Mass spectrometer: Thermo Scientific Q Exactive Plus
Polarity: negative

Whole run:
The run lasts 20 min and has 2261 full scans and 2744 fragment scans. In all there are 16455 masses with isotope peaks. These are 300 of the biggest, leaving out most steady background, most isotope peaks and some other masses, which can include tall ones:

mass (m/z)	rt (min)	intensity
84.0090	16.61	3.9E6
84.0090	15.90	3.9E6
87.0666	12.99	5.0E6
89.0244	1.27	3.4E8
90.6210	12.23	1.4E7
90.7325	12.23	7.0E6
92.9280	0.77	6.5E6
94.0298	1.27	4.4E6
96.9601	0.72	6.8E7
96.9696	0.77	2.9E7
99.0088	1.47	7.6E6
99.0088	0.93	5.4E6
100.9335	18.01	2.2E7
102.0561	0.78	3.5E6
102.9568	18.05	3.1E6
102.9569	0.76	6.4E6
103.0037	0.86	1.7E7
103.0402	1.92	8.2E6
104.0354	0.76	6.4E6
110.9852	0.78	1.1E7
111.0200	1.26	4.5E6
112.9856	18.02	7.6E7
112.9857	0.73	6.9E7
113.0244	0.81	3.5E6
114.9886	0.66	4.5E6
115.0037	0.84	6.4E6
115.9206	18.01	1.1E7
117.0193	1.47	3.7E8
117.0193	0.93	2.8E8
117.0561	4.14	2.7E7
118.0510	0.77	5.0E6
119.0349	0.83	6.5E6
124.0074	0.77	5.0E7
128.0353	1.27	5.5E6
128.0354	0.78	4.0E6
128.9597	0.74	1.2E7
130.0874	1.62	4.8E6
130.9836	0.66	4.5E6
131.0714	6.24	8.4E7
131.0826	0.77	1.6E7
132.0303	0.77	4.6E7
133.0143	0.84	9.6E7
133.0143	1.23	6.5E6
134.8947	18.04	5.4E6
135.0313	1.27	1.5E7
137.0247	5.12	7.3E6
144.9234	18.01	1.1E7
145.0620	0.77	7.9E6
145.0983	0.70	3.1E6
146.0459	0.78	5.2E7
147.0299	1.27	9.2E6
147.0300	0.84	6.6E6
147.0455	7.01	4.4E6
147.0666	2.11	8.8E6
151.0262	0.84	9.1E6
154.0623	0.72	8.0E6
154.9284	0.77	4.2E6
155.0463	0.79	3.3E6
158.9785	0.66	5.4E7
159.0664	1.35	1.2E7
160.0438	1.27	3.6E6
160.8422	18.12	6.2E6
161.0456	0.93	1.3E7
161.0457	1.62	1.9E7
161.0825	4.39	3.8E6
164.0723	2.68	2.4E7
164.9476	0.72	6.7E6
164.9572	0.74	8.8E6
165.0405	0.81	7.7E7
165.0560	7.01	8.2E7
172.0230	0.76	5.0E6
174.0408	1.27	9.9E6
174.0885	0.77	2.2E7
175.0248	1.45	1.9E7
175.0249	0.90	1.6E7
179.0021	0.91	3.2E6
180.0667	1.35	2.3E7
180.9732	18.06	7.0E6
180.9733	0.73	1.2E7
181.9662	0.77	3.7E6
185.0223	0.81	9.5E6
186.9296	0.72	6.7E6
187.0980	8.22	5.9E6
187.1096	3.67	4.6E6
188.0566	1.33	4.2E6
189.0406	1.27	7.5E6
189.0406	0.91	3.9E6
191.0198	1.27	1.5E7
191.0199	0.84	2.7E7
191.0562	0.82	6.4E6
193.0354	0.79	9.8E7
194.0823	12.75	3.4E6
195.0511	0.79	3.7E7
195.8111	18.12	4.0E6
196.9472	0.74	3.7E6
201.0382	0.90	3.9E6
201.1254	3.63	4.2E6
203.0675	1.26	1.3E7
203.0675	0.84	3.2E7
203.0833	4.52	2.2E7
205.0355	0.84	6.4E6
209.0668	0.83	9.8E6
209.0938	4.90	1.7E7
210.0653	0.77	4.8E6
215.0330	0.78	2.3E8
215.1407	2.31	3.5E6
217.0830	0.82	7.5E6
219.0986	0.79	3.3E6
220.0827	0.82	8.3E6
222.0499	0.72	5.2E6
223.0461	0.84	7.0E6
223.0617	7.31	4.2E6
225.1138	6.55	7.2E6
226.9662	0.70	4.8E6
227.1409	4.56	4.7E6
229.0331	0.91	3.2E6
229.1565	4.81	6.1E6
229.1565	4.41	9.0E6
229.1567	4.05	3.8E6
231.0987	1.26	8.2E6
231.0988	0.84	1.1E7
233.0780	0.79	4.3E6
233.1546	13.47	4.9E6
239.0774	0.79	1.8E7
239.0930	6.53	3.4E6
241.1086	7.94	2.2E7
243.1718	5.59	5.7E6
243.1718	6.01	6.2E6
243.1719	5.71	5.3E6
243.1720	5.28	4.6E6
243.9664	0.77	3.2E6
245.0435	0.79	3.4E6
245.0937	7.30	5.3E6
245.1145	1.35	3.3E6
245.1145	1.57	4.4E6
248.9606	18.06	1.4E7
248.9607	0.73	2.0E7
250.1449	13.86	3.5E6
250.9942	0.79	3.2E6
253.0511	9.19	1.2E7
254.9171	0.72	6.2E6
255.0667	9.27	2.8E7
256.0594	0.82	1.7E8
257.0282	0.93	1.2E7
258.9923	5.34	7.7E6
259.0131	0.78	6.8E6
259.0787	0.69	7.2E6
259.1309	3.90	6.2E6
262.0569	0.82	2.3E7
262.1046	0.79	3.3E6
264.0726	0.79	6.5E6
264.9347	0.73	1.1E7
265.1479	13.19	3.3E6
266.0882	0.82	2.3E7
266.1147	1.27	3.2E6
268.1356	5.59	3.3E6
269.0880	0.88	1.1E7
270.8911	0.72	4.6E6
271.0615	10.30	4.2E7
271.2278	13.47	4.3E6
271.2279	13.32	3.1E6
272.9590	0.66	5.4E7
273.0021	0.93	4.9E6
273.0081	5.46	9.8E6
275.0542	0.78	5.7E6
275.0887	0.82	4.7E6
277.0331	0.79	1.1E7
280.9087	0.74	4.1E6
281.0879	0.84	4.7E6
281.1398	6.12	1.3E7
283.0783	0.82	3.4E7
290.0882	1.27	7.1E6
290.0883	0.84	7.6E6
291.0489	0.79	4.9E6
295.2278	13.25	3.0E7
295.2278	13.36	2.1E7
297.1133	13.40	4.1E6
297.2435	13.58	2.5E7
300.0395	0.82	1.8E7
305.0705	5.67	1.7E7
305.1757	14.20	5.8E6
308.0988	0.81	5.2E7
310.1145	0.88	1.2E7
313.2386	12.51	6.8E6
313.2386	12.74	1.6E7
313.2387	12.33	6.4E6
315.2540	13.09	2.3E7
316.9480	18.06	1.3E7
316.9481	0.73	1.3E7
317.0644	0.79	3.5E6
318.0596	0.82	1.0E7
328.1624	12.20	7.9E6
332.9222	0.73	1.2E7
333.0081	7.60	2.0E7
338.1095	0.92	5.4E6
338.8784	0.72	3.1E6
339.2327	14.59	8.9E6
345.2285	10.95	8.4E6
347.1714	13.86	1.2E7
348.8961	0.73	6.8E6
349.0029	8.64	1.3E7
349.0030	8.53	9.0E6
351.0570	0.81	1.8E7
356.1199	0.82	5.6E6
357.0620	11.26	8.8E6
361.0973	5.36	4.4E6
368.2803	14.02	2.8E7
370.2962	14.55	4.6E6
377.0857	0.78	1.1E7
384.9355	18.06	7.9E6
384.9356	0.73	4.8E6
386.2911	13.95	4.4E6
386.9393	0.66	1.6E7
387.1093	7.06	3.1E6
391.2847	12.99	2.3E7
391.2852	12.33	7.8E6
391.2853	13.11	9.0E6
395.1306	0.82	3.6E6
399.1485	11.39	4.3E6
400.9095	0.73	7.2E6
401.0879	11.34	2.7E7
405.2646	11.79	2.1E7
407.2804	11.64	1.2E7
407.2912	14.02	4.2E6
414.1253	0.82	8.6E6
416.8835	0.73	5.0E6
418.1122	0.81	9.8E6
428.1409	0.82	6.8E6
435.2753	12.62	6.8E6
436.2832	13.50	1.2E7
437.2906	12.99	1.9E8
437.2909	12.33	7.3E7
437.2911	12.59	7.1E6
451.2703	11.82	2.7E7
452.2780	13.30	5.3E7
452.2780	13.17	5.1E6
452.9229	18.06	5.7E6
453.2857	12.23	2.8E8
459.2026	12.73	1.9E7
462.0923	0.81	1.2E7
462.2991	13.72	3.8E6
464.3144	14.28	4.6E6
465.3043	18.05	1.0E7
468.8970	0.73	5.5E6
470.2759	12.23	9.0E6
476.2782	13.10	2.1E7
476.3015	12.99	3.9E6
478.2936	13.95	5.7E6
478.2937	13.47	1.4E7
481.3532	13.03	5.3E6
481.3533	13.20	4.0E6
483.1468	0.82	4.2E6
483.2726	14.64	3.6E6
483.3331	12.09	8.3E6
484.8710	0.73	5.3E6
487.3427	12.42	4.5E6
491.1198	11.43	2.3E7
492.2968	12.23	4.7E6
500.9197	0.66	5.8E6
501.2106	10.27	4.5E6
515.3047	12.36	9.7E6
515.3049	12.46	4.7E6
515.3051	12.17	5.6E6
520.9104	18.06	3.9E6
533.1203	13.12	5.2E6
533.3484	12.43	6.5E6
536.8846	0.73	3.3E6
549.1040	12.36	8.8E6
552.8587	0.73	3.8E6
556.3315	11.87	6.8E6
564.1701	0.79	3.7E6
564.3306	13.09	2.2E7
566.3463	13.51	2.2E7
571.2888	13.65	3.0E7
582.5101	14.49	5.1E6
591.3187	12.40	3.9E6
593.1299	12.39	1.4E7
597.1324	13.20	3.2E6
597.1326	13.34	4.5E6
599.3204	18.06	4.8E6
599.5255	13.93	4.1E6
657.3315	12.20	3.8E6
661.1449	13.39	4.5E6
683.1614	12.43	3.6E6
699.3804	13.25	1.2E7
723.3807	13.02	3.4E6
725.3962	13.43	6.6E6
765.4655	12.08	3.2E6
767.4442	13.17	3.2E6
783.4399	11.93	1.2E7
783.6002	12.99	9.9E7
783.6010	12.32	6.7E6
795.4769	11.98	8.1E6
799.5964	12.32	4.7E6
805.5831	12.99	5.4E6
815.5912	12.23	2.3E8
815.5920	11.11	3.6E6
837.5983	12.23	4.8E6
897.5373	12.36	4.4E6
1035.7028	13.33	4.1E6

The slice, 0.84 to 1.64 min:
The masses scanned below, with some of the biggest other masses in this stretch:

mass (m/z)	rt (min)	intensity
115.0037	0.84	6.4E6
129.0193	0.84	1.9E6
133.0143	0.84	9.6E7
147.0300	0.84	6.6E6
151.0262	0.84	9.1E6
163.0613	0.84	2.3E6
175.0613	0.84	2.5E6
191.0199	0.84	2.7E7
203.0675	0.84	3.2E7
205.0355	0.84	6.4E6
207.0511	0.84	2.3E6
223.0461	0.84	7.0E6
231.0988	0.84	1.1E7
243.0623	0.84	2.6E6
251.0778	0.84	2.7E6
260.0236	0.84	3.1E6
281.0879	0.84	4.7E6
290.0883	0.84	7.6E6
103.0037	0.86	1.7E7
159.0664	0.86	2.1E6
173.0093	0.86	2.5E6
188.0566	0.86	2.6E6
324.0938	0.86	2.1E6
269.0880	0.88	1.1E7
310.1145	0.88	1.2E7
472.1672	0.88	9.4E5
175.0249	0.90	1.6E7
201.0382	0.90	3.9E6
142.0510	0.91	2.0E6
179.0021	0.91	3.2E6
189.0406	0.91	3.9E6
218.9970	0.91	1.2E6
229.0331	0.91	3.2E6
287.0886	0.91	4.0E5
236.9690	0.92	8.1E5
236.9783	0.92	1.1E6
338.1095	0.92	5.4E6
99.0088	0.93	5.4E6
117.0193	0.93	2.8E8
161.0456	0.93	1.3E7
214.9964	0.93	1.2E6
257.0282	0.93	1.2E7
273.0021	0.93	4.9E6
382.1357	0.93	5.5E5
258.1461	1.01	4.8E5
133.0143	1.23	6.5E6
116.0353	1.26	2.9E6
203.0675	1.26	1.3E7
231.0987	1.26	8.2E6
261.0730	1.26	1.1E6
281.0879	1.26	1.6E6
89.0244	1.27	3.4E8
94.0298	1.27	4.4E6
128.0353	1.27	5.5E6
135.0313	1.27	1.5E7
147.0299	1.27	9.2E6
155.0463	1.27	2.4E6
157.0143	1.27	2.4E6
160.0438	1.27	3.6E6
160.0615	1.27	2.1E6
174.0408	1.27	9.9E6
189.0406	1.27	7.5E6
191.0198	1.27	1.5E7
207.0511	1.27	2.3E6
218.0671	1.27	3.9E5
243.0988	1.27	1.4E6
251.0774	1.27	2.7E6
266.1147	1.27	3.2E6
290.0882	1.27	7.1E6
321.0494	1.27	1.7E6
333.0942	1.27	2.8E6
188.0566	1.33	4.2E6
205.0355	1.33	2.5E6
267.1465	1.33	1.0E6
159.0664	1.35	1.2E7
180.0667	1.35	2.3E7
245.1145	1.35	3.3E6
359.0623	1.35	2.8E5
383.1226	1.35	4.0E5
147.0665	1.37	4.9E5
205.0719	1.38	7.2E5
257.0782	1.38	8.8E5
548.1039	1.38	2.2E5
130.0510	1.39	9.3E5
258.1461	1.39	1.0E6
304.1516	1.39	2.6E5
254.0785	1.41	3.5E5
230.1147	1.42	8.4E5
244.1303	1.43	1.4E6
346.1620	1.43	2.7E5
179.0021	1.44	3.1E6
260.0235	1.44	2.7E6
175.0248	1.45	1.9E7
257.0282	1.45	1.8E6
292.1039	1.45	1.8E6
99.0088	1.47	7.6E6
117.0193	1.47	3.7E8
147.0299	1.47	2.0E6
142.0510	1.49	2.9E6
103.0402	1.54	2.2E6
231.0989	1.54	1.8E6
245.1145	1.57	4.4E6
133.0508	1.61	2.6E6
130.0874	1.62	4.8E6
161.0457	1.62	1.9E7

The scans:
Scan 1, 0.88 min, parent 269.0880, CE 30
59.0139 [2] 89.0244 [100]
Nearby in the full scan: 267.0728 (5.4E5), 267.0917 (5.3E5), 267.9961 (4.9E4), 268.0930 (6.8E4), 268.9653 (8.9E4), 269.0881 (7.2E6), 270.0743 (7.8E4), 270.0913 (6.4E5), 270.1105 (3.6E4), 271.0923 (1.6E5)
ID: Composition C9H17O9-; not identified further.
Annotated peaks:
  89.0244 C3H5O3- (loss of C6H12O6)

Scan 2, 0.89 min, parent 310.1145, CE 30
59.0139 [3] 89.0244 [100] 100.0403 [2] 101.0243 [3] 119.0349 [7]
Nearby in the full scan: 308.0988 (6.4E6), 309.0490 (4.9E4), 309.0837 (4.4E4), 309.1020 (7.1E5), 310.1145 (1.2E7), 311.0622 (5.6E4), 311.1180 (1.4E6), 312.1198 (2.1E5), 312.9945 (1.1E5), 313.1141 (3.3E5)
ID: Best ion formula, uncertain: C11H20NO9-.
Annotated peaks:
  89.0244 C3H5O3-
  119.0349 C4H7O4- (loss of C7H13NO5)

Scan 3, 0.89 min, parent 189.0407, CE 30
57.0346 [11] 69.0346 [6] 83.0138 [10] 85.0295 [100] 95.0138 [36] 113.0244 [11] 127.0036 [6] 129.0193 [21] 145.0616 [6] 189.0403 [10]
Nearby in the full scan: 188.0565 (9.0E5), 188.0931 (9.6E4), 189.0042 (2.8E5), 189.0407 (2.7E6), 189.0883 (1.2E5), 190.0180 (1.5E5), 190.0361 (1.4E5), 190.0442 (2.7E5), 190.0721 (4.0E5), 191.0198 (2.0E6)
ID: Composition C7H9O6-; not identified further.
Annotated peaks:
  57.0346 C3H5O- (loss of C4H4O5)
  69.0346 C4H5O- (loss of C3H4O5)
  83.0138 C4H3O2- (loss of C3H6O4)
  85.0295 C4H5O2- (loss of C3H4O4)
  95.0138 C5H3O2- (loss of C2H6O4)
  113.0244 C5H5O3- (loss of C2H4O3)
  127.0036 C5H3O4- (loss of C2H6O2)
  129.0193 C5H5O4- (loss of C2H4O2)
  189.0403 precursor

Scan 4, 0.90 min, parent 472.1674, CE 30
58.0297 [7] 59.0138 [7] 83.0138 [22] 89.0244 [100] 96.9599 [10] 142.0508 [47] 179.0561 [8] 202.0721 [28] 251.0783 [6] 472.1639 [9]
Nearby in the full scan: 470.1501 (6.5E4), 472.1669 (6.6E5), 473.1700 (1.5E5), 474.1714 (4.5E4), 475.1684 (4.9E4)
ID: Best ion formula, uncertain: C17H30NO14-.
Annotated peaks:
  58.0297 C2H4NO-
  59.0138 C2H3O2-
  83.0138 C4H3O2-
  89.0244 C3H5O3-
  142.0508 C6H8NO3-
  179.0561 C6H11O6-
  202.0721 C8H12NO5-
  251.0783 C9H15O8-
  472.1639 precursor

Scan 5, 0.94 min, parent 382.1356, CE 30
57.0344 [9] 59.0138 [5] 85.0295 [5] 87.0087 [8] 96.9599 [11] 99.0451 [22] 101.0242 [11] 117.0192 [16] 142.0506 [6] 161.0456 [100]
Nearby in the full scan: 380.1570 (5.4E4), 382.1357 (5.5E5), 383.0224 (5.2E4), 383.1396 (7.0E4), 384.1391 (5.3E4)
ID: C14H24NO11-; most likely C14H25NO11 as [M-H]-. No structure assigned.
Annotated peaks:
  57.0344 C3H5O-
  59.0138 C2H3O2-
  85.0295 C4H5O2-
  87.0087 C3H3O3-
  99.0451 C5H7O2-
  101.0242 C4H5O3-
  117.0192 C4H5O4-
  142.0506 C6H8NO3-
  161.0456 C6H9O5-
Candidates for C14H25NO11 [M-H]-, with the chance of each:
  0.35 Glycan Lacto-N-biose, CC(=O)NC1C(O)OC(CO)C(O)C1OC1OC(CO)C(O)C(O)C1O
  0.21 Gal.beta.1-4GlcNAc, CC(=O)NC1C(O)OC(CO)C(OC2OC(CO)C(O)C(O)C2O)C1O
  0.10 PNALA, CC(=O)NC(C=O)C(O)C(OC1OC(CO)C(O)C(O)C1O)C(O)CO
  0.04 beta-Galf-(1->4)-GlcpNAc, CC(=O)NC1C(O)OC(CO)C(OC2OC(C(O)CO)C(O)C2O)C1O
  0.30 other

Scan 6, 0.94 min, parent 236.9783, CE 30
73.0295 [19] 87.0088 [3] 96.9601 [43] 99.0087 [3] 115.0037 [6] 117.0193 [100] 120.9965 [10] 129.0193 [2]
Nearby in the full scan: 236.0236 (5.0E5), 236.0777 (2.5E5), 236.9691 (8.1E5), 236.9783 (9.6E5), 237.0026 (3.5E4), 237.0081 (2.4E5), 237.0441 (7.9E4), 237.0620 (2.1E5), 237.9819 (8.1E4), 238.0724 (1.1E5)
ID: Best ion formula, uncertain: C4H7NaO8P-. This ion alone may not settle the call. The spectrum may be mixed.
Annotated peaks:
  73.0295 C3H5O2- (loss of CH2NaO6P)
  115.0037 C4H3O4-
  117.0193 C4H5O4- (loss of H2NaO4P)

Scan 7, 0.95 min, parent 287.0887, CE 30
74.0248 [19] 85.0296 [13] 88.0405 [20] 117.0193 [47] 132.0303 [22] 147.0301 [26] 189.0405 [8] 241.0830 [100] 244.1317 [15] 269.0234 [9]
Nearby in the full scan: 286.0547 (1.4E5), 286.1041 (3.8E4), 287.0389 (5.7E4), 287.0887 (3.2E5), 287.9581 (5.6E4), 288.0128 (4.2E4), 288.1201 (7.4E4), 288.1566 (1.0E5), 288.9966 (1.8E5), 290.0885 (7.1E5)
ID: Composition C11H15N2O7-; not identified further.
Annotated peaks:
  74.0248 C2H4NO2-
  85.0296 C4H5O2-
  88.0405 C3H6NO2- (loss of C8H9NO5)
  117.0193 C4H5O4- (loss of C7H10N2O3)
  132.0303 C4H6NO4- (loss of C7H9NO3)
  147.0301 C5H7O5- (loss of C6H8N2O2)
  189.0405 C7H9O6- (loss of C4H6N2O)
  241.0830 C10H13N2O5- (loss of CH2O2)

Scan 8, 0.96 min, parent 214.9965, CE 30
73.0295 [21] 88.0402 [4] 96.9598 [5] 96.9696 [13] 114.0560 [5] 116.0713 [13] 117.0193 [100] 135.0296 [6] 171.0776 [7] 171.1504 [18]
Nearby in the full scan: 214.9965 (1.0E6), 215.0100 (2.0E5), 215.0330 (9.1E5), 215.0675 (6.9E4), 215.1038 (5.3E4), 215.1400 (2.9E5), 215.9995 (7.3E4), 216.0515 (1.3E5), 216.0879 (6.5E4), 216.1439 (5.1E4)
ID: Best ion formula, uncertain: C4H8O8P-. The spectrum may be mixed.
Annotated peaks:
  73.0295 C3H5O2- (loss of CH3O6P)
  96.9696 H2O4P- (loss of C4H6O4)
  117.0193 C4H5O4- (loss of H3PO4)
  135.0296 C4H7O5- (loss of HPO3)
Candidates for C4H9O8P [M-H]-, with the chance of each:
  0.33 4-Phospho-erythronate, O=C(O)C(O)C(O)COP(=O)(O)O
  0.11 phosphono 4,4,4-trihydroxybutanoate, O=C(CCC(O)(O)O)OP(=O)(O)O
  0.10 [(3S)-1,3,4-trihydroxy-2-oxobutyl] dihydrogen phosphate, O=C(C(O)CO)C(O)OP(=O)(O)O
  0.46 other

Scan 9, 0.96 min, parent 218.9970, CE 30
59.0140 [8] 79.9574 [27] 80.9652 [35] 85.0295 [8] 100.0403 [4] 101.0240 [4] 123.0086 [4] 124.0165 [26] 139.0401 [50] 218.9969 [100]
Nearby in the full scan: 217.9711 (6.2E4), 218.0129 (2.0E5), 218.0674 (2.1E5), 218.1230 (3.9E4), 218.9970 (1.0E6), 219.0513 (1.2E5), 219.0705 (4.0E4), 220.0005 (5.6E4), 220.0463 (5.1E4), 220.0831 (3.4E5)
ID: C7H7O6S-; most likely C7H8O6S as [M-H]-. No structure assigned. Likely class: Organic sulfuric acids and derivatives.
Annotated peaks:
  59.0140 C2H3O2- (loss of C5H4O4S)
  80.9652 HO3S- (loss of C7H6O3)
  85.0295 C4H5O2- (loss of C3H2O4S)
  101.0240 C4H5O3- (loss of C3H2O3S)
  124.0165 C6H4O3-•
  139.0401 C7H7O3- (loss of SO3)
  218.9969 precursor
Candidates for C7H8O6S [M-H]-, with the chance of each:
  0.13 COc1cc(OS(=O)(=O)O)ccc1O (in silico)
  0.09 (4-hydroxy-2-methoxyphenyl) hydrogen sulfate, COc1cc(O)ccc1OS(=O)(=O)O
  0.06 2-methylpyrogallol sulfate, COc1c(O)cccc1OS(=O)(=O)O
  0.72 other

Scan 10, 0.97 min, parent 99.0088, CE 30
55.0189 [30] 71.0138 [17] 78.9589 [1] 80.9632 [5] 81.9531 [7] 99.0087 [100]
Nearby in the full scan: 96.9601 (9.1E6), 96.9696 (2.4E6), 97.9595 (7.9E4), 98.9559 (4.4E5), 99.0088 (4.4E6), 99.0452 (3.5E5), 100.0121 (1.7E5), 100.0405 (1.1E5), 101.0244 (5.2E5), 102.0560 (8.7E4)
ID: C4H3O3-; most likely C4H4O3 as [M-H]-. No structure assigned.
Annotated peaks:
  55.0189 C3H3O- (loss of CO2)
  71.0138 C3H3O2- (loss of CO)
  99.0087 precursor
Candidates for C4H4O3 [M-H]-, with the chance of each:
  0.30 Succinic anhydride, O=C1CCC(=O)O1
  0.13 Vinylglyoxylate, C=CC(=O)C(=O)O
  0.04 4-oxobut-3-enoic acid, O=C=CCC(=O)O
  0.53 other

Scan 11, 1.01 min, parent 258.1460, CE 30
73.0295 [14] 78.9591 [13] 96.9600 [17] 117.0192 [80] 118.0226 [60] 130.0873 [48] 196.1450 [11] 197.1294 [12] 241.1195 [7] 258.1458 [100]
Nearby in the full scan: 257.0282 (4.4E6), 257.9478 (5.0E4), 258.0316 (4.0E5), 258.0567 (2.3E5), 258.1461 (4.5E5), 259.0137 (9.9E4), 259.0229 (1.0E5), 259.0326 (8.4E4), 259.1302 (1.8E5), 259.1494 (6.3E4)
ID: Best ion formula, uncertain: C11H20N3O4-. The spectrum may be mixed.
Annotated peaks:
  73.0295 C3H5O2- (loss of C8H15N3O2)
  117.0192 C4H5O4- (loss of C7H15N3)
  130.0873 C6H12NO2- (loss of C5H8N2O2)
  196.1450 C10H18N3O- (loss of CH2O3)
  197.1294 C10H17N2O2- (loss of CH3NO2)
  241.1195 C11H17N2O4- (loss of NH3)
  258.1458 precursor
Candidates for C11H21N3O4 [M-H]-, with the chance of each:
  0.06 Gln-Ile, CCC(C)C(NC(=O)C(N)CCC(N)=O)C(=O)O
  0.05 Gln-Leu, CC(C)CC(NC(=O)C(N)CCC(N)=O)C(=O)O
  0.89 other

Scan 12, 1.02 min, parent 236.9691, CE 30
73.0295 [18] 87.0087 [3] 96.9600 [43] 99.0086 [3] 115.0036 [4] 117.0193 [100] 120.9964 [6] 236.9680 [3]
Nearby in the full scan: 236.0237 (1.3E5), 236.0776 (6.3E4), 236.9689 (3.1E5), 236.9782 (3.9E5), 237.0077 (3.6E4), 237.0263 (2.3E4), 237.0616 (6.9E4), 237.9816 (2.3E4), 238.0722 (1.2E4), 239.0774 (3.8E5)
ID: Tentatively 3-sulfolactic acid, O=C(O)C(O)CS(=O)(=O)O (C3H6O6S, [M-H+HCOONa]-). This ion alone may not settle the call. The spectrum may be mixed.
Annotated peaks:
  73.0295 C3H5O2- (loss of CHNaO6S)
  96.9600 HO4S- (loss of C4H5NaO4)
  117.0193 C4H5O4- (loss of HNaO4S)
  236.9680 precursor

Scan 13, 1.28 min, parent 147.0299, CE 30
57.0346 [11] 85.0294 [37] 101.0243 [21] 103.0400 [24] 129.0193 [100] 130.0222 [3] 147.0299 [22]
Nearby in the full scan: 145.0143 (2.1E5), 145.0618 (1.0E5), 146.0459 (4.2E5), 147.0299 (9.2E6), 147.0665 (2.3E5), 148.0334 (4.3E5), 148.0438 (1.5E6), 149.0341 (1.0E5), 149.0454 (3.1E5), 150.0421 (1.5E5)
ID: Composition C5H7O5-; not identified further.
Annotated peaks:
  57.0346 C3H5O- (loss of C2H2O4)
  85.0294 C4H5O2- (loss of CH2O3)
  101.0243 C4H5O3- (loss of CH2O2)
  103.0400 C4H7O3- (loss of CO2)
  129.0193 C5H5O4- (loss of H2O)
  147.0299 precursor

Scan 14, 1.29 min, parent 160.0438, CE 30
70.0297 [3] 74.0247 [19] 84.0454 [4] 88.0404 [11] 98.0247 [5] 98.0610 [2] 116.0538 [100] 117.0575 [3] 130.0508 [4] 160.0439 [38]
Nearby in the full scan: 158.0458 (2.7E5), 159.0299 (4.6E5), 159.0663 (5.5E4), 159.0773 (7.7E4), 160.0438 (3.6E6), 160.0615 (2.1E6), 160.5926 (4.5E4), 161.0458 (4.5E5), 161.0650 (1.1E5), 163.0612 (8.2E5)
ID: C6H10NO2S-; most likely C6H11NO2S as [M-H]-. No structure assigned.
Annotated peaks:
  74.0247 C2H4NO2- (loss of C4H6S)
  88.0404 C3H6NO2- (loss of C3H4S)
  98.0247 C4H4NO2- (loss of C2H6S)
  116.0538 C5H10NS- (loss of CO2)
  160.0439 precursor

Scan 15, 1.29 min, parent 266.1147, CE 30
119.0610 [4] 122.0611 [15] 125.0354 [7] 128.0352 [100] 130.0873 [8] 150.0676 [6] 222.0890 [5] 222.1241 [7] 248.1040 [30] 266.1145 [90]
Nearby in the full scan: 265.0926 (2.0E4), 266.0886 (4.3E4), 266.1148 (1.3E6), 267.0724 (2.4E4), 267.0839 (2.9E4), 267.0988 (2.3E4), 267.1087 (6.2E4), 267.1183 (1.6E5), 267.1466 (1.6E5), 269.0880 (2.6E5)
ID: Tentatively Agaritine, NC(CCC(=O)NNc1ccc(CO)cc1)C(=O)O (C12H17N3O4, [M-H]-).
Annotated peaks:
  119.0610 C7H7N2- (loss of C5H9NO4)
  122.0611 C7H8NO- (loss of C5H8N2O3)
  125.0354 C5H5N2O2- (loss of C7H11NO2)
  128.0352 C5H6NO3- (loss of C7H10N2O)
  130.0873 C6H12NO2- (loss of C6H4N2O2)
  150.0676 C7H8N3O- (loss of C5H8O3)
  222.0890 C10H12N3O3- (loss of C2H4O)
  222.1241 C11H16N3O2- (loss of CO2)
  248.1040 C12H14N3O3- (loss of H2O)
  266.1145 precursor
Candidates for C12H17N3O4 [M-H]-, with the chance of each:
  0.68 Agaritine, NC(CCC(=O)NNc1ccc(CO)cc1)C(=O)O
  0.32 other

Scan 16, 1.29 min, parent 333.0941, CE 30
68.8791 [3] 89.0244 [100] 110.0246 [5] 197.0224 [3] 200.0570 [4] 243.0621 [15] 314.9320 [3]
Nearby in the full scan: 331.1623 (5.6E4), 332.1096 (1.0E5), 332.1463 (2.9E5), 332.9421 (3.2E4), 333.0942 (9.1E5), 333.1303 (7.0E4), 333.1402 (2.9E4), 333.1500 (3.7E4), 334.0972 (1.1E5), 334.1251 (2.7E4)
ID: Best ion formula, uncertain: C12H17N2O9-.
Annotated peaks:
  89.0244 C3H5O3-
  110.0246 C5H4NO2-
  243.0621 C9H11N2O6- (loss of C3H6O3)

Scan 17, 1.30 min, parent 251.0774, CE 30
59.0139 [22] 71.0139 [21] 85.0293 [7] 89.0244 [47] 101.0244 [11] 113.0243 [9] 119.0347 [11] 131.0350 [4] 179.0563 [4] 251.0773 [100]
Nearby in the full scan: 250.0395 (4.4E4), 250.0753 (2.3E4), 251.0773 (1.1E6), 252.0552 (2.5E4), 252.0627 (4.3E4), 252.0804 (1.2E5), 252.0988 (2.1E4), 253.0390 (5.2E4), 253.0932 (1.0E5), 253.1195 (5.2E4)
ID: C9H15O8-; most likely C9H16O8 as [M-H]-. No structure assigned.
Annotated peaks:
  59.0139 C2H3O2- (loss of C7H12O6)
  71.0139 C3H3O2- (loss of C6H12O6)
  85.0293 C4H5O2- (loss of C5H10O6)
  89.0244 C3H5O3- (loss of C6H10O5)
  101.0244 C4H5O3- (loss of C5H10O5)
  113.0243 C5H5O3- (loss of C4H10O5)
  119.0347 C4H7O4- (loss of C5H8O4)
  131.0350 C5H7O4- (loss of C4H8O4)
  179.0563 C6H11O6- (loss of C3H4O2)
  251.0773 precursor
Candidates for C9H16O8 [M-H]-, with the chance of each:
  0.15 CC(OC1OC(CO)C(O)C(O)C1O)C(=O)O (in silico)
  0.85 other

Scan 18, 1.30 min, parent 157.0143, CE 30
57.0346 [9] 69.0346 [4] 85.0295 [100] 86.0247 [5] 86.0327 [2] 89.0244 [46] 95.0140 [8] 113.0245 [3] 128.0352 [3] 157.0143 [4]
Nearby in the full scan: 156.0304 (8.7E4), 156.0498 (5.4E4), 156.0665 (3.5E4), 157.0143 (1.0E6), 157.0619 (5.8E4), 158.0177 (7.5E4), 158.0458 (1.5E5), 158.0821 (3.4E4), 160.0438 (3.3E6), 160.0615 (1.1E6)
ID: Composition C6H5O5-; not identified further.
Annotated peaks:
  57.0346 C3H5O- (loss of C3O4)
  85.0295 C4H5O2- (loss of C2O3)
  95.0140 C5H3O2- (loss of CH2O3)
  157.0143 precursor

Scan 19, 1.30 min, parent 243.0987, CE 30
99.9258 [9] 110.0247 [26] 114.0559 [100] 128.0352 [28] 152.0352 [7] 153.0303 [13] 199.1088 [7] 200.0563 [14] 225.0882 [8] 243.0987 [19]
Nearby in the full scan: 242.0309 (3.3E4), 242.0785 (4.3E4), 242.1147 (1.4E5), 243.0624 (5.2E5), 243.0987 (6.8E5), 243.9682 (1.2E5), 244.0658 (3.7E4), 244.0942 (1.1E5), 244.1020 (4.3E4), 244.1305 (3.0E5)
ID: Composition C10H15N2O5-; not identified further.
Annotated peaks:
  110.0247 C5H4NO2- (loss of C5H11NO3)
  114.0559 C5H8NO2- (loss of C5H7NO3)
  128.0352 C5H6NO3- (loss of C5H9NO2)
  152.0352 C7H6NO3- (loss of C3H9NO2)
  153.0303 C6H5N2O3- (loss of C4H10O2)
  199.1088 C9H15N2O3- (loss of CO2)
  200.0563 C8H10NO5- (loss of C2H5N)
  225.0882 C10H13N2O4- (loss of H2O)
  243.0987 precursor

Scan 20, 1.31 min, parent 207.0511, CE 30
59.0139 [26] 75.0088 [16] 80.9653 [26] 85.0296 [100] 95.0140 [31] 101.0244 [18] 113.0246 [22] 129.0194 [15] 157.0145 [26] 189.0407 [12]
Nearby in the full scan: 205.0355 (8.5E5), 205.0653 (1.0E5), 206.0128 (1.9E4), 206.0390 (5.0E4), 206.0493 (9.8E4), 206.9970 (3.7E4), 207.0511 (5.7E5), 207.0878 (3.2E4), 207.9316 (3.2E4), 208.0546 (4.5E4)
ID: Composition C7H11O7-; not identified further.
Annotated peaks:
  59.0139 C2H3O2- (loss of C5H8O5)
  75.0088 C2H3O3- (loss of C5H8O4)
  85.0296 C4H5O2- (loss of C3H6O5)
  95.0140 C5H3O2-
  101.0244 C4H5O3- (loss of C3H6O4)
  113.0246 C5H5O3- (loss of C2H6O4)
  129.0194 C5H5O4- (loss of C2H6O3)
  157.0145 C6H5O5-
  189.0407 C7H9O6- (loss of H2O)

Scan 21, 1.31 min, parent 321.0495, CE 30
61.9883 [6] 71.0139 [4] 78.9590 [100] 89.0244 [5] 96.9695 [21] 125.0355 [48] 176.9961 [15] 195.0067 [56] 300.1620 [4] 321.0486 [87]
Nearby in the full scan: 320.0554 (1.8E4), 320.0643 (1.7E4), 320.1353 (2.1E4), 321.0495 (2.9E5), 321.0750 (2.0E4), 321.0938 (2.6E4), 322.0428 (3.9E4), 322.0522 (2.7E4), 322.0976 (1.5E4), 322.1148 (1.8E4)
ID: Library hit: Thymidine 5'-monophosphate; C10H15N2O8P; [M-H]-; Cc1cn(C2CC(O)C(COP(=O)(O)O)O2)c(=O)nc1O.
Annotated peaks:
  78.9590 O3P- metaphosphate
  96.9695 H2O4P- dihydrogen phosphate
  125.0355 C5H5N2O2- (*n1cc(C)c(O)nc1=O)
  176.9961 C5H6O5P- (loss of C5H8N2O3)
  195.0067 C5H8O6P- (*C1CC(O)C(COP(=O)(O)O)O1)
  321.0486 precursor

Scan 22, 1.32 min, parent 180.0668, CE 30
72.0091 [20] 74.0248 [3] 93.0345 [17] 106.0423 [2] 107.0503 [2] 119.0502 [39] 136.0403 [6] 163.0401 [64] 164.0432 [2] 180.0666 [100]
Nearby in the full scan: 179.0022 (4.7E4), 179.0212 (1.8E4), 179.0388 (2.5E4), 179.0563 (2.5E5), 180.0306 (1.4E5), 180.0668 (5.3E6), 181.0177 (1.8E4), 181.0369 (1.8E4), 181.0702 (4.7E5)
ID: Tyrosine, C9H11NO3, [M-H]-, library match (level 2). SMILES NC(Cc1ccc(O)cc1)C(=O)O.
Annotated peaks:
  72.0091 C2H2NO2- (loss of C7H8O)
  74.0248 C2H4NO2- glycinate
  93.0345 C6H5O- (*c1ccc(O)cc1)
  107.0503 C7H7O- (*Cc1ccc(O)cc1)
  119.0502 C8H7O- (loss of CH3NO2)
  163.0401 C9H7O3- (loss of NH3)
  180.0666 precursor

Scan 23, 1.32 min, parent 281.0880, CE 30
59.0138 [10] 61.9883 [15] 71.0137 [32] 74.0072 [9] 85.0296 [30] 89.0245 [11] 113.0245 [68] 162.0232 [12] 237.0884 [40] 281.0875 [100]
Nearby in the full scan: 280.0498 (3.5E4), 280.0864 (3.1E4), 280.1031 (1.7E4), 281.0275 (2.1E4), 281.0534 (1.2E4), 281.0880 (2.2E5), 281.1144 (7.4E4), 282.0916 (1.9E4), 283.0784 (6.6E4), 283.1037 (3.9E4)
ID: Best ion formula, uncertain: C10H17O9-.
Annotated peaks:
  59.0138 C2H3O2-
  71.0137 C3H3O2-
  85.0296 C4H5O2- (loss of C6H12O7)
  89.0245 C3H5O3- (loss of C7H12O6)
  113.0245 C5H5O3- (loss of C5H12O6)
  281.0875 precursor

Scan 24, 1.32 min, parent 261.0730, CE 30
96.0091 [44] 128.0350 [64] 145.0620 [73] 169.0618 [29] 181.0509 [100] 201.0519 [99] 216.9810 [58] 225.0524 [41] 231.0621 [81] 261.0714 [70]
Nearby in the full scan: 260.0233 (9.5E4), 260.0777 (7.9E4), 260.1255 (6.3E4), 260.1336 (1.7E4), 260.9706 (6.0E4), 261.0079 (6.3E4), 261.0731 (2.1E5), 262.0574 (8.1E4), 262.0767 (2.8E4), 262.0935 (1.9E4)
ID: Composition C9H13N2O7-; not identified further.
Annotated peaks:
  96.0091 C4H2NO2- (loss of C5H11NO5)
  128.0350 C5H6NO3- (loss of C4H7NO4)
  145.0620 C5H9N2O3- (loss of C4H4O4)
  169.0618 C7H9N2O3- (loss of C2H4O4)
  201.0519 C7H9N2O5- (loss of C2H4O2)
  225.0524 C9H9N2O5- (loss of 2 H2O)
  231.0621 C8H11N2O6- (loss of CH2O)
  261.0714 precursor

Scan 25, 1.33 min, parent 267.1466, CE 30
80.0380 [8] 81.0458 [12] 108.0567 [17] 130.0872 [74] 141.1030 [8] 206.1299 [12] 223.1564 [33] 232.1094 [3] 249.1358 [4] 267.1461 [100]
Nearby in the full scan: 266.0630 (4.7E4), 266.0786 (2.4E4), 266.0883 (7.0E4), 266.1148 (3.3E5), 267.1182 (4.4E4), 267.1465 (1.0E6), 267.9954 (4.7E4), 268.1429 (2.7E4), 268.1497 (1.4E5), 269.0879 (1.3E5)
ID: C12H19N4O3-; most likely C12H20N4O3 as [M-H]-. No structure assigned. Likely class: Carboxylic acids and derivatives.
Annotated peaks:
  80.0380 C4H4N2-•
  81.0458 C4H5N2- (loss of C8H14N2O3)
  108.0567 C5H6N3- (loss of C7H13NO3)
  130.0872 C6H12NO2- (loss of C6H7N3O)
  141.1030 C7H13N2O- (loss of C5H6N2O2)
  206.1299 C11H16N3O- (loss of CH3NO2)
  223.1564 C11H19N4O- (loss of CO2)
  232.1094 C12H14N3O2- (loss of H2O + NH3)
  249.1358 C12H17N4O2- (loss of H2O)
  267.1461 precursor
Candidates for C12H20N4O3 [M-H]-, with the chance of each:
  0.11 Histidinyl-Leucine, CC(C)CC(NC(=O)C(N)Cc1c[nH]cn1)C(=O)O
  0.08 Histidinyl-Isoleucine, CCC(C)C(NC(=O)C(N)Cc1c[nH]cn1)C(=O)O
  0.81 other

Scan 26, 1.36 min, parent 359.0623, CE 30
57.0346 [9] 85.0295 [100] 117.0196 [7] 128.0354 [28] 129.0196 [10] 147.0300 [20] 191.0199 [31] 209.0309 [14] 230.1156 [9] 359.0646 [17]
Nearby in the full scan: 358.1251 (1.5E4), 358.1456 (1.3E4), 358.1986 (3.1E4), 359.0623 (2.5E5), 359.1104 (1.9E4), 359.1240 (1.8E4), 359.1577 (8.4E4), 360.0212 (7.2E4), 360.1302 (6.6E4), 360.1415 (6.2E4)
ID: C14H15O11-; most likely C14H16O11 as [M-H]-. No structure assigned. Likely class: Organooxygen compounds.
Annotated peaks:
  57.0346 C3H5O-
  85.0295 C4H5O2-
  117.0196 C4H5O4-
  129.0196 C5H5O4-
  147.0300 C5H7O5-
  191.0199 C6H7O7- (loss of C8H8O4)
  209.0309 C6H9O8- (loss of C8H6O3)
  359.0646 precursor
Candidates for C14H16O11 [M-H]-, with the chance of each:
  0.19 COc1cc(C(=O)OC(C(=O)O)C(O)C(O)C(O)C(=O)O)ccc1O (in silico)
  0.81 other

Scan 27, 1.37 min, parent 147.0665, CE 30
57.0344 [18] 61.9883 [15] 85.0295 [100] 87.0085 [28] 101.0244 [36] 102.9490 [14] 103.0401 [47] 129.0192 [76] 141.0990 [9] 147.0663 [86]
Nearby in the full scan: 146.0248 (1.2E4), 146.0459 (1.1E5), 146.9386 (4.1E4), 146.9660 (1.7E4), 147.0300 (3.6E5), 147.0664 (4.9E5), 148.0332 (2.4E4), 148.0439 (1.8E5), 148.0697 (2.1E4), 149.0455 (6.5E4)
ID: Composition C6H11O4-; not identified further.
Annotated peaks:
  57.0344 C3H5O- (loss of C3H6O3)
  85.0295 C4H5O2- (loss of C2H6O2)
  87.0085 C3H3O3- (loss of C3H8O)
  101.0244 C4H5O3- (loss of C2H6O)
  103.0401 C4H7O3- (loss of C2H4O)
  147.0663 precursor

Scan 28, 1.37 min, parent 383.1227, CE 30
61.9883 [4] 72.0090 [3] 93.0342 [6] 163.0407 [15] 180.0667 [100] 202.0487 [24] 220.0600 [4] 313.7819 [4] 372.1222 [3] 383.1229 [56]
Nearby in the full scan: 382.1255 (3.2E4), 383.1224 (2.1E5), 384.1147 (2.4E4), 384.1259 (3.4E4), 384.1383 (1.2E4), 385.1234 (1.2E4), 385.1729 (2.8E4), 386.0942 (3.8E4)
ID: Elutes with scan 22, and the two masses fit one molecule, C9H11NO3, as [M-H]- there and [2M+Na-2H]- here. That would make the ion C18H20N2NaO6-.
Annotated peaks:
  93.0342 C6H5O-
  163.0407 C9H7O3-
  180.0667 C9H10NO3-
  202.0487 C9H9NNaO3- (loss of C9H11NO3)
  220.0600 C9H11NNaO4- (loss of C9H9NO2)
  383.1229 precursor

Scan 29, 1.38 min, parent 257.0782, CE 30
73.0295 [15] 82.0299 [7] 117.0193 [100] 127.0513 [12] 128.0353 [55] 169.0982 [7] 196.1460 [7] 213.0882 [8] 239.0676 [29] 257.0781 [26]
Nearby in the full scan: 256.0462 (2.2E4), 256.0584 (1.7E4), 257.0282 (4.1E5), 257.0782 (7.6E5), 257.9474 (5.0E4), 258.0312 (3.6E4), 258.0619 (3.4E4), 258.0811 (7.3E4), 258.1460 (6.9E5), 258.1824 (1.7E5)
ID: Composition C10H13N2O6-; not identified further.
Annotated peaks:
  73.0295 C3H5O2- (loss of C7H8N2O4)
  82.0299 C4H4NO- (loss of C6H9NO5)
  117.0193 C4H5O4- (loss of C6H8N2O2)
  127.0513 C5H7N2O2- (loss of C5H6O4)
  128.0353 C5H6NO3- (loss of C5H7NO3)
  169.0982 C8H13N2O2- (loss of C2O4)
  213.0882 C9H13N2O4- (loss of CO2)
  239.0676 C10H11N2O5- (loss of H2O)
  257.0781 precursor

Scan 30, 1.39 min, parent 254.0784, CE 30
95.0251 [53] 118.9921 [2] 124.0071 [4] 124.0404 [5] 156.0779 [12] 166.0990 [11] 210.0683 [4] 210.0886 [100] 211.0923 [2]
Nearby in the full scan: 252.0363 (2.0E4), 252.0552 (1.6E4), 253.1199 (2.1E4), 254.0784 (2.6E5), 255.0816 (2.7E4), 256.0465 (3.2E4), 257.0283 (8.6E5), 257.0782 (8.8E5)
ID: C10H12N3O5-; most likely C10H13N3O5 as [M-H]-. No structure assigned.
Annotated peaks:
  95.0251 C4H3N2O- (loss of C6H9NO4)
  124.0404 C6H6NO2- (loss of C4H6N2O3)
  156.0779 C6H10N3O2- (loss of C4H2O3)
  166.0990 C8H12N3O- (loss of C2O4)
  210.0886 C9H12N3O3- (loss of CO2)

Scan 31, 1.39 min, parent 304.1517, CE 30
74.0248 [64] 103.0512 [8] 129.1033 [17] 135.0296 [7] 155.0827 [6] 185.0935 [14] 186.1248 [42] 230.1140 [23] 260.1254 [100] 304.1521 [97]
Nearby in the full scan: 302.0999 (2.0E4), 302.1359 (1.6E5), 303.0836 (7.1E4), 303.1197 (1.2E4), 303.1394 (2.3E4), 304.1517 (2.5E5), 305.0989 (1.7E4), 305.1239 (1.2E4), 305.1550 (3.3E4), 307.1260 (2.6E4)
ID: Composition C12H22N3O6-; not identified further.
Annotated peaks:
  74.0248 C2H4NO2-
  103.0512 C3H7N2O2-
  129.1033 C6H13N2O- (loss of C6H9NO5)
  135.0296 C4H7O5- (loss of C8H15N3O)
  155.0827 C7H11N2O2- (loss of C5H11NO4)
  185.0935 C8H13N2O3- (loss of C4H9NO3)
  186.1248 C8H16N3O2- (loss of C4H6O4)
  230.1140 C9H16N3O4- (loss of C3H6O2)
  260.1254 C10H18N3O5- (loss of C2H4O)
  304.1521 precursor

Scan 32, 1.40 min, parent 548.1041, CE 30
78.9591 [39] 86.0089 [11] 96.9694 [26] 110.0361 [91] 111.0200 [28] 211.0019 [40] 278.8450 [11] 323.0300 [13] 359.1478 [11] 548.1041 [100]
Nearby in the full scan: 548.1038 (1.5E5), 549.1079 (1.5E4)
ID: Tentatively Nc1ccn(C2OC(CO)C(OP(=O)(O)OCC3OC(n4ccc(=O)[nH]c4=O)C(O)C3O)C2O)c(=O)n1 or a related isomer (C18H24N5O13P, [M-H]-).
Annotated peaks:
  78.9591 O3P-
  96.9694 H2O4P-
  110.0361 C4H4N3O-
  111.0200 C4H3N2O2-
  359.1478 C15H23N2O8- (loss of C3N3O5P)
  548.1041 precursor
Candidates for C18H24N5O13P [M-H]-, with the chance of each:
  0.41 Nc1ccn(C2OC(CO)C(OP(=O)(O)OCC3OC(n4ccc(=O)[nH]c4=O)C(O)C3O)C2O)c(=O)n1
  0.28 Nc1ccn(C2OC(COP(=O)(O)OC3C(CO)OC(n4ccc(=O)[nH]c4=O)C3O)C(O)C2O)c(=O)n1
  0.31 other

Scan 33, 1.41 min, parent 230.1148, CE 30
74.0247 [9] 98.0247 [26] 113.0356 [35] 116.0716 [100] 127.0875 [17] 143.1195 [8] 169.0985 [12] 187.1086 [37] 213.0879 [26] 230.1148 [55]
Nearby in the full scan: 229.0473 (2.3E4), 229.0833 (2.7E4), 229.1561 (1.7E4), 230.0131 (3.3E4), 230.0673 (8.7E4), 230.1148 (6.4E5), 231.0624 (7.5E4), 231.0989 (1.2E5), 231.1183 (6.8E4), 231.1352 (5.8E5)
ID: Composition C9H16N3O4-; not identified further. Possibly formed in the source.
Annotated peaks:
  74.0247 C2H4NO2- (loss of C7H12N2O2)
  98.0247 C4H4NO2- (loss of C5H12N2O2)
  113.0356 C4H5N2O2- (loss of C5H11NO2)
  116.0716 C5H10NO2- (loss of C4H6N2O2)
  127.0875 C6H11N2O- (loss of C3H5NO3)
  143.1195 C7H15N2O- (loss of C2HNO3)
  169.0985 C8H13N2O2- (loss of CH3NO2)
  187.1086 C8H15N2O3- (loss of HNCO)
  213.0879 C9H13N2O4- (loss of NH3)
  230.1148 precursor

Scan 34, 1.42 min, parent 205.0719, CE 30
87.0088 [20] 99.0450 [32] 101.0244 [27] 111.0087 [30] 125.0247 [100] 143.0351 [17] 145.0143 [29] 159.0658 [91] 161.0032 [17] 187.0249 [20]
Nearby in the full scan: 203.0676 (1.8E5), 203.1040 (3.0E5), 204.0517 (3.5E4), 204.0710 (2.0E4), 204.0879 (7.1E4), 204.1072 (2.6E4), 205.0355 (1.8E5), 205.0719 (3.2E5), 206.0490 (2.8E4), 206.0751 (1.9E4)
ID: Composition C8H13O6-; not identified further.
Annotated peaks:
  87.0088 C3H3O3- (loss of C5H10O3)
  99.0450 C5H7O2- (loss of C3H6O4)
  101.0244 C4H5O3- (loss of C4H8O3)
  111.0087 C5H3O3-
  125.0247 C6H5O3-
  143.0351 C6H7O4- (loss of C2H6O2)
  145.0143 C5H5O5- (loss of C3H8O)
  159.0658 C7H11O4- (loss of CH2O2)

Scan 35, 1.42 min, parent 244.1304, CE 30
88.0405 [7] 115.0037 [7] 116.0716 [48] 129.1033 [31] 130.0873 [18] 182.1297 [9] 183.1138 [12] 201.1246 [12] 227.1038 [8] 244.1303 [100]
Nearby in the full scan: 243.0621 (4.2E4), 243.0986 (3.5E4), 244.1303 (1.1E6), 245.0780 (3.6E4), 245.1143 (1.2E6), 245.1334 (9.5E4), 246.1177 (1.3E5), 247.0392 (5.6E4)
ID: Composition C10H18N3O4-; not identified further. Likely class: Carboxylic acids and derivatives.
Annotated peaks:
  88.0405 C3H6NO2- (loss of C7H12N2O2)
  115.0037 C4H3O4- (loss of C6H15N3)
  116.0716 C5H10NO2- (loss of C5H8N2O2)
  129.1033 C6H13N2O- (loss of C4H5NO3)
  130.0873 C6H12NO2- (loss of C4H6N2O2)
  182.1297 C9H16N3O- (loss of CH2O3)
  183.1138 C9H15N2O2- (loss of CH3NO2)
  201.1246 C9H17N2O3- (loss of HNCO)
  227.1038 C10H15N2O4- (loss of NH3)
  244.1303 precursor

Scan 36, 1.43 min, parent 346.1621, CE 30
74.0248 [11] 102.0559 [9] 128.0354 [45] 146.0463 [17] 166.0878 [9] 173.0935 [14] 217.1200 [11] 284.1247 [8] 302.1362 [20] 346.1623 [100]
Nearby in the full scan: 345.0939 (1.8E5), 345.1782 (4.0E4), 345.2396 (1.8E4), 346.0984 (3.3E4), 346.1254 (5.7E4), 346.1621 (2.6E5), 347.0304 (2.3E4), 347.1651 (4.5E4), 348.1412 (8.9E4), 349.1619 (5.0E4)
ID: C14H24N3O7-; most likely C14H25N3O7 as [M-H]-. No structure assigned.
Annotated peaks:
  74.0248 C2H4NO2-
  102.0559 C4H8NO2-
  128.0354 C5H6NO3-
  146.0463 C5H8NO4-
  166.0878 C9H12NO2- (loss of C5H12N2O5)
  173.0935 C7H13N2O3- (loss of C7H11NO4)
  217.1200 C9H17N2O4- (loss of C5H7NO3)
  284.1247 C12H18N3O5- (loss of C2H6O2)
  302.1362 C12H20N3O6- (loss of C2H4O)
  346.1623 precursor
Candidates for C14H25N3O7 [M-H]-, with the chance of each:
  0.12 Thr-Val-Glu, CC(C)C(NC(=O)C(N)C(C)O)C(=O)NC(CCC(=O)O)C(=O)O
  0.11 Val-Thr-Glu, CC(C)C(N)C(=O)NC(C(=O)NC(CCC(=O)O)C(=O)O)C(C)O
  0.10 Leu-Ser-Glu, CC(C)CC(N)C(=O)NC(CO)C(=O)NC(CCC(=O)O)C(=O)O
  0.05 CCCC(N)C(=O)NC(C(=O)NC(CCC(=O)O)C(=O)O)C(C)O (in silico)
  0.04 Ile-Ser-Glu, CCC(C)C(N)C(=O)NC(CO)C(=O)NC(CCC(=O)O)C(=O)O
  0.58 other

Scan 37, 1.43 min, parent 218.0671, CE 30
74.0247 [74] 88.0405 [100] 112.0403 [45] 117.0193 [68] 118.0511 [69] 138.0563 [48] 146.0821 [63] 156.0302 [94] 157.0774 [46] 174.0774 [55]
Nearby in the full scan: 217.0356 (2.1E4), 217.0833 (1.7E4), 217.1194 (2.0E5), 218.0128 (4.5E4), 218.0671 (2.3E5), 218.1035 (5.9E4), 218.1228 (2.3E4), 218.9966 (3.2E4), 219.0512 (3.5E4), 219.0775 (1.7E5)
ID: Composition C8H12NO6-; not identified further. Likely class: Carboxylic acids and derivatives.
Annotated peaks:
  74.0247 C2H4NO2- (loss of C6H8O4)
  88.0405 C3H6NO2- (loss of C5H6O4)
  112.0403 C5H6NO2- (loss of C3H6O4)
  117.0193 C4H5O4- (loss of C4H7NO2)
  118.0511 C4H8NO3- (loss of C4H4O3)
  138.0563 C7H8NO2- (loss of CH4O4)
  146.0821 C6H12NO3- (loss of C2O3)
  156.0302 C6H6NO4- (loss of C2H6O2)
  174.0774 C7H12NO4- (loss of CO2)

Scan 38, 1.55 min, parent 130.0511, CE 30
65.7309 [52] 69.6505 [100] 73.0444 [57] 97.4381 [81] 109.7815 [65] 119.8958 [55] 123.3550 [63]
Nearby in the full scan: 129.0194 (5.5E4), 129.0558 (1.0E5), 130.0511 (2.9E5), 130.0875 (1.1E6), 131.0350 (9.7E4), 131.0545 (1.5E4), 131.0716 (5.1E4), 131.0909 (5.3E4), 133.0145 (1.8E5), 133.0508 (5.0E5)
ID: Composition C5H8NO3-; not identified further. This scan alone may not settle the call. Much of the strong signal is not assigned to this ion. The spectrum may be mixed.

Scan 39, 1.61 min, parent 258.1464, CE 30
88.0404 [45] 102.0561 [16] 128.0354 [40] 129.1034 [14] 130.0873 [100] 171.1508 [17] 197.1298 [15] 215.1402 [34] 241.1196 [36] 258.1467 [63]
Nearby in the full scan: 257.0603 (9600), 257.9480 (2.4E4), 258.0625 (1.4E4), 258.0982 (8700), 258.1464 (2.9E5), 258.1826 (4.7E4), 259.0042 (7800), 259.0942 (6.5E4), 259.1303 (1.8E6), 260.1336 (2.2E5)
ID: C11H20N3O4-; most likely C11H21N3O4 as [M-H]-. No structure assigned.
Annotated peaks:
  88.0404 C3H6NO2- (loss of C8H14N2O2)
  102.0561 C4H8NO2- (loss of C7H12N2O2)
  128.0354 C5H6NO3- (loss of C6H14N2O)
  129.1034 C6H13N2O- (loss of C5H7NO3)
  130.0873 C6H12NO2- (loss of C5H8N2O2)
  171.1508 C9H19N2O- (loss of C2HNO3)
  197.1298 C10H17N2O2- (loss of CH3NO2)
  215.1402 C10H19N2O3- (loss of HNCO)
  241.1196 C11H17N2O4- (loss of NH3)
  258.1467 precursor

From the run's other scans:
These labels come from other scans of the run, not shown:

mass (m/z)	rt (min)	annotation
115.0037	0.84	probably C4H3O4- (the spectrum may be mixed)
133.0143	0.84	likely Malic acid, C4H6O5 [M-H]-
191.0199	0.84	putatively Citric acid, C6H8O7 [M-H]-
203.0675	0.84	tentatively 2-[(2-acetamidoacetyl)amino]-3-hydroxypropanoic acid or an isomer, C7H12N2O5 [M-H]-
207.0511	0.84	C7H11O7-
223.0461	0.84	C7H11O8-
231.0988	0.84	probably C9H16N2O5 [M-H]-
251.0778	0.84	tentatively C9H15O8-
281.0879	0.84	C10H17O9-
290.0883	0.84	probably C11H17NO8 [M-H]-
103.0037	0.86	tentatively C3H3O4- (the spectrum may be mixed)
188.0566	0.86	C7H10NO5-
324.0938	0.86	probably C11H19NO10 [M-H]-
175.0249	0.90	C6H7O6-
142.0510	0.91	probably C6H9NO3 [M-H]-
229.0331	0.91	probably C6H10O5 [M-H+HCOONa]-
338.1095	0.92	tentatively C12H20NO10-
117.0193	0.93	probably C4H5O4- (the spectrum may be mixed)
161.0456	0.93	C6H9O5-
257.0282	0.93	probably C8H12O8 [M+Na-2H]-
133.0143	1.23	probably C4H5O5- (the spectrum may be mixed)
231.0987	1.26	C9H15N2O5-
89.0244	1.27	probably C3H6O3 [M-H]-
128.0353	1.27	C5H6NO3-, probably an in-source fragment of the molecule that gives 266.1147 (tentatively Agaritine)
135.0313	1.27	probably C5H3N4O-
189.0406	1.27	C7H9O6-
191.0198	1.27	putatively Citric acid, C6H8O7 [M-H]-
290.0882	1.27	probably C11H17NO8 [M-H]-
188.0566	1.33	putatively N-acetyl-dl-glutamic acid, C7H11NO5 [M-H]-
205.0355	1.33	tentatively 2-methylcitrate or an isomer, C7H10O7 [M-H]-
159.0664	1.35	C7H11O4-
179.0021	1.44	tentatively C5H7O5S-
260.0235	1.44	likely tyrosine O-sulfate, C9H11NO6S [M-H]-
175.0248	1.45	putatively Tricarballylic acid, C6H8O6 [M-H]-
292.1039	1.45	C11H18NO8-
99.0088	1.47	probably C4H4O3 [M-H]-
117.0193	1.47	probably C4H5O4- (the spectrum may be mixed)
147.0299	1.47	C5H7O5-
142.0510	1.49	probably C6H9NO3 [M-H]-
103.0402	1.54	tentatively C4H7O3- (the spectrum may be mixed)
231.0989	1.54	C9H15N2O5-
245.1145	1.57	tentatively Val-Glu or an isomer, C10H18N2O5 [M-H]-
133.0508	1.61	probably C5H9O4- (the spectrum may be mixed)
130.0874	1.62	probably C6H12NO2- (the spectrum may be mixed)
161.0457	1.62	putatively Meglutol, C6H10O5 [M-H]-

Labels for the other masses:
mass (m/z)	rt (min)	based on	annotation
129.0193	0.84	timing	probably [M-H-H2O]- of the molecule that gives 207.0511 (C5H8O5)
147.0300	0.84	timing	probably [M-H]- of the molecule that gives 207.0511 (C5H8O5)
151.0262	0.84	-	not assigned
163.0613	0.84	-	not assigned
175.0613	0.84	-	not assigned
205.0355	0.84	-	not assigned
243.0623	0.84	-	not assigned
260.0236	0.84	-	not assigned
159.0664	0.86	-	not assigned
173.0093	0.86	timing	probably [M-H-H2O]- of the molecule that gives 191.0199 (putatively Citric acid)
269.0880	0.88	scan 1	C9H17O9-
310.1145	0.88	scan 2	tentatively C11H20NO9-
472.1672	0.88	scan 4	tentatively C17H30NO14-
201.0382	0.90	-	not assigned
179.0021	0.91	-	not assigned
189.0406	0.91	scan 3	C7H9O6-
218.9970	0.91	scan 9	probably C7H8O6S [M-H]-
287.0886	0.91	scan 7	C11H15N2O7-
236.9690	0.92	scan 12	tentatively 3-sulfolactic acid, C3H6O6S [M-H+HCOONa]- (the spectrum may be mixed)
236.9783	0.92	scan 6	tentatively C4H7NaO8P- (the spectrum may be mixed)
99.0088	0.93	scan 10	probably C4H4O3 [M-H]-
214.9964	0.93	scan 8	tentatively C4H8O8P- (the spectrum may be mixed)
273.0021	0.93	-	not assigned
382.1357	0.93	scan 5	probably C14H25NO11 [M-H]-
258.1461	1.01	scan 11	tentatively C11H20N3O4- (the spectrum may be mixed)
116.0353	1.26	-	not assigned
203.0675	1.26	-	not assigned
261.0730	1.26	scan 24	C9H13N2O7-
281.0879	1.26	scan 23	tentatively C10H17O9-
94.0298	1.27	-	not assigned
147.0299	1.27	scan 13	C5H7O5-
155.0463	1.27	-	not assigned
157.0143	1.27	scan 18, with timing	C6H5O5-, probably an in-source fragment of the molecule that gives 207.0511 (C7H11O7-)
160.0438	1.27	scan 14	probably C6H11NO2S [M-H]-
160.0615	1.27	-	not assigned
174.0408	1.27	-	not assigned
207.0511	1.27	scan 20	C7H11O7-
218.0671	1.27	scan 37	C8H12NO6-
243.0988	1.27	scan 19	C10H15N2O5-
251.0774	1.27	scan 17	probably C9H16O8 [M-H]-
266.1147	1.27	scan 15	tentatively Agaritine, C12H17N3O4 [M-H]-
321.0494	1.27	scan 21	putatively Thymidine 5'-monophosphate, C10H15N2O8P [M-H]-
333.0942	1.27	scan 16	tentatively C12H17N2O9-
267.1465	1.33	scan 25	probably C12H20N4O3 [M-H]-
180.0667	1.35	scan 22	putatively Tyrosine, C9H11NO3 [M-H]-
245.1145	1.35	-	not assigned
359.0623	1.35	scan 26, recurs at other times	probably C14H16O11 [M-H]- (perhaps background, or a peak's tail)
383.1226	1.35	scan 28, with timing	probably [2M+Na-2H]- of the molecule that gives 180.0667 (putatively Tyrosine)
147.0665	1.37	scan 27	C6H11O4-
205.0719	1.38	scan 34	C8H13O6-
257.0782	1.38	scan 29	C10H13N2O6-
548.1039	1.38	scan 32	tentatively Nc1ccn(C2OC(CO)C(OP(=O)(O)OCC3OC(n4ccc(=O)[nH]c4=O)C(O)C3O)C2O)c(=O)n1 or an isomer, C18H24N5O13P [M-H]-
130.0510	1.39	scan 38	probably C5H8NO3- (the spectrum may be mixed)
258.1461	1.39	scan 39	probably C11H21N3O4 [M-H]-
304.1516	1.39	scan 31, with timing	probably [M+HCOO]- of the molecule that gives 258.1461 (C11H21N3O4)
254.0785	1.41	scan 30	probably C10H13N3O5 [M-H]-
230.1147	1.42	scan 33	C9H16N3O4-
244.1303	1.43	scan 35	C10H18N3O4-
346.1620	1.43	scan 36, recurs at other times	probably C14H25N3O7 [M-H]- (perhaps background, or a peak's tail)
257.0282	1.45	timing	probably [M-H+CH3COONa]- of the molecule that gives 175.0248 (putatively Tricarballylic acid)

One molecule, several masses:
- At 0.84 min, 2 masses probably come from one molecule, putatively Citric acid (C6H8O7): 191.0199 [M-H]- and 173.0093 [M-H-H2O]-.
- At 0.84 min, 3 masses probably come from one molecule, C5H8O5: 207.0511 [M+CH3COO]-, 147.0300 [M-H]- and 129.0193 [M-H-H2O]-.
- At 1.27 min, 2 masses probably come from one molecule, tentatively Agaritine (C12H17N3O4): 266.1147 [M-H]- and 128.0353 fragment.
- At 1.35 min, 2 masses probably come from one molecule, putatively Tyrosine (C9H11NO3): 180.0667 [M-H]- and 383.1226 [2M+Na-2H]-.
- At 1.39 min, 2 masses probably come from one molecule, C11H21N3O4: 258.1461 [M-H]- and 304.1516 [M+HCOO]-.
- At 1.45 min, 2 masses probably come from one molecule, putatively Tricarballylic acid (C6H8O6): 175.0248 [M-H]- and 257.0282 [M-H+CH3COONa]-.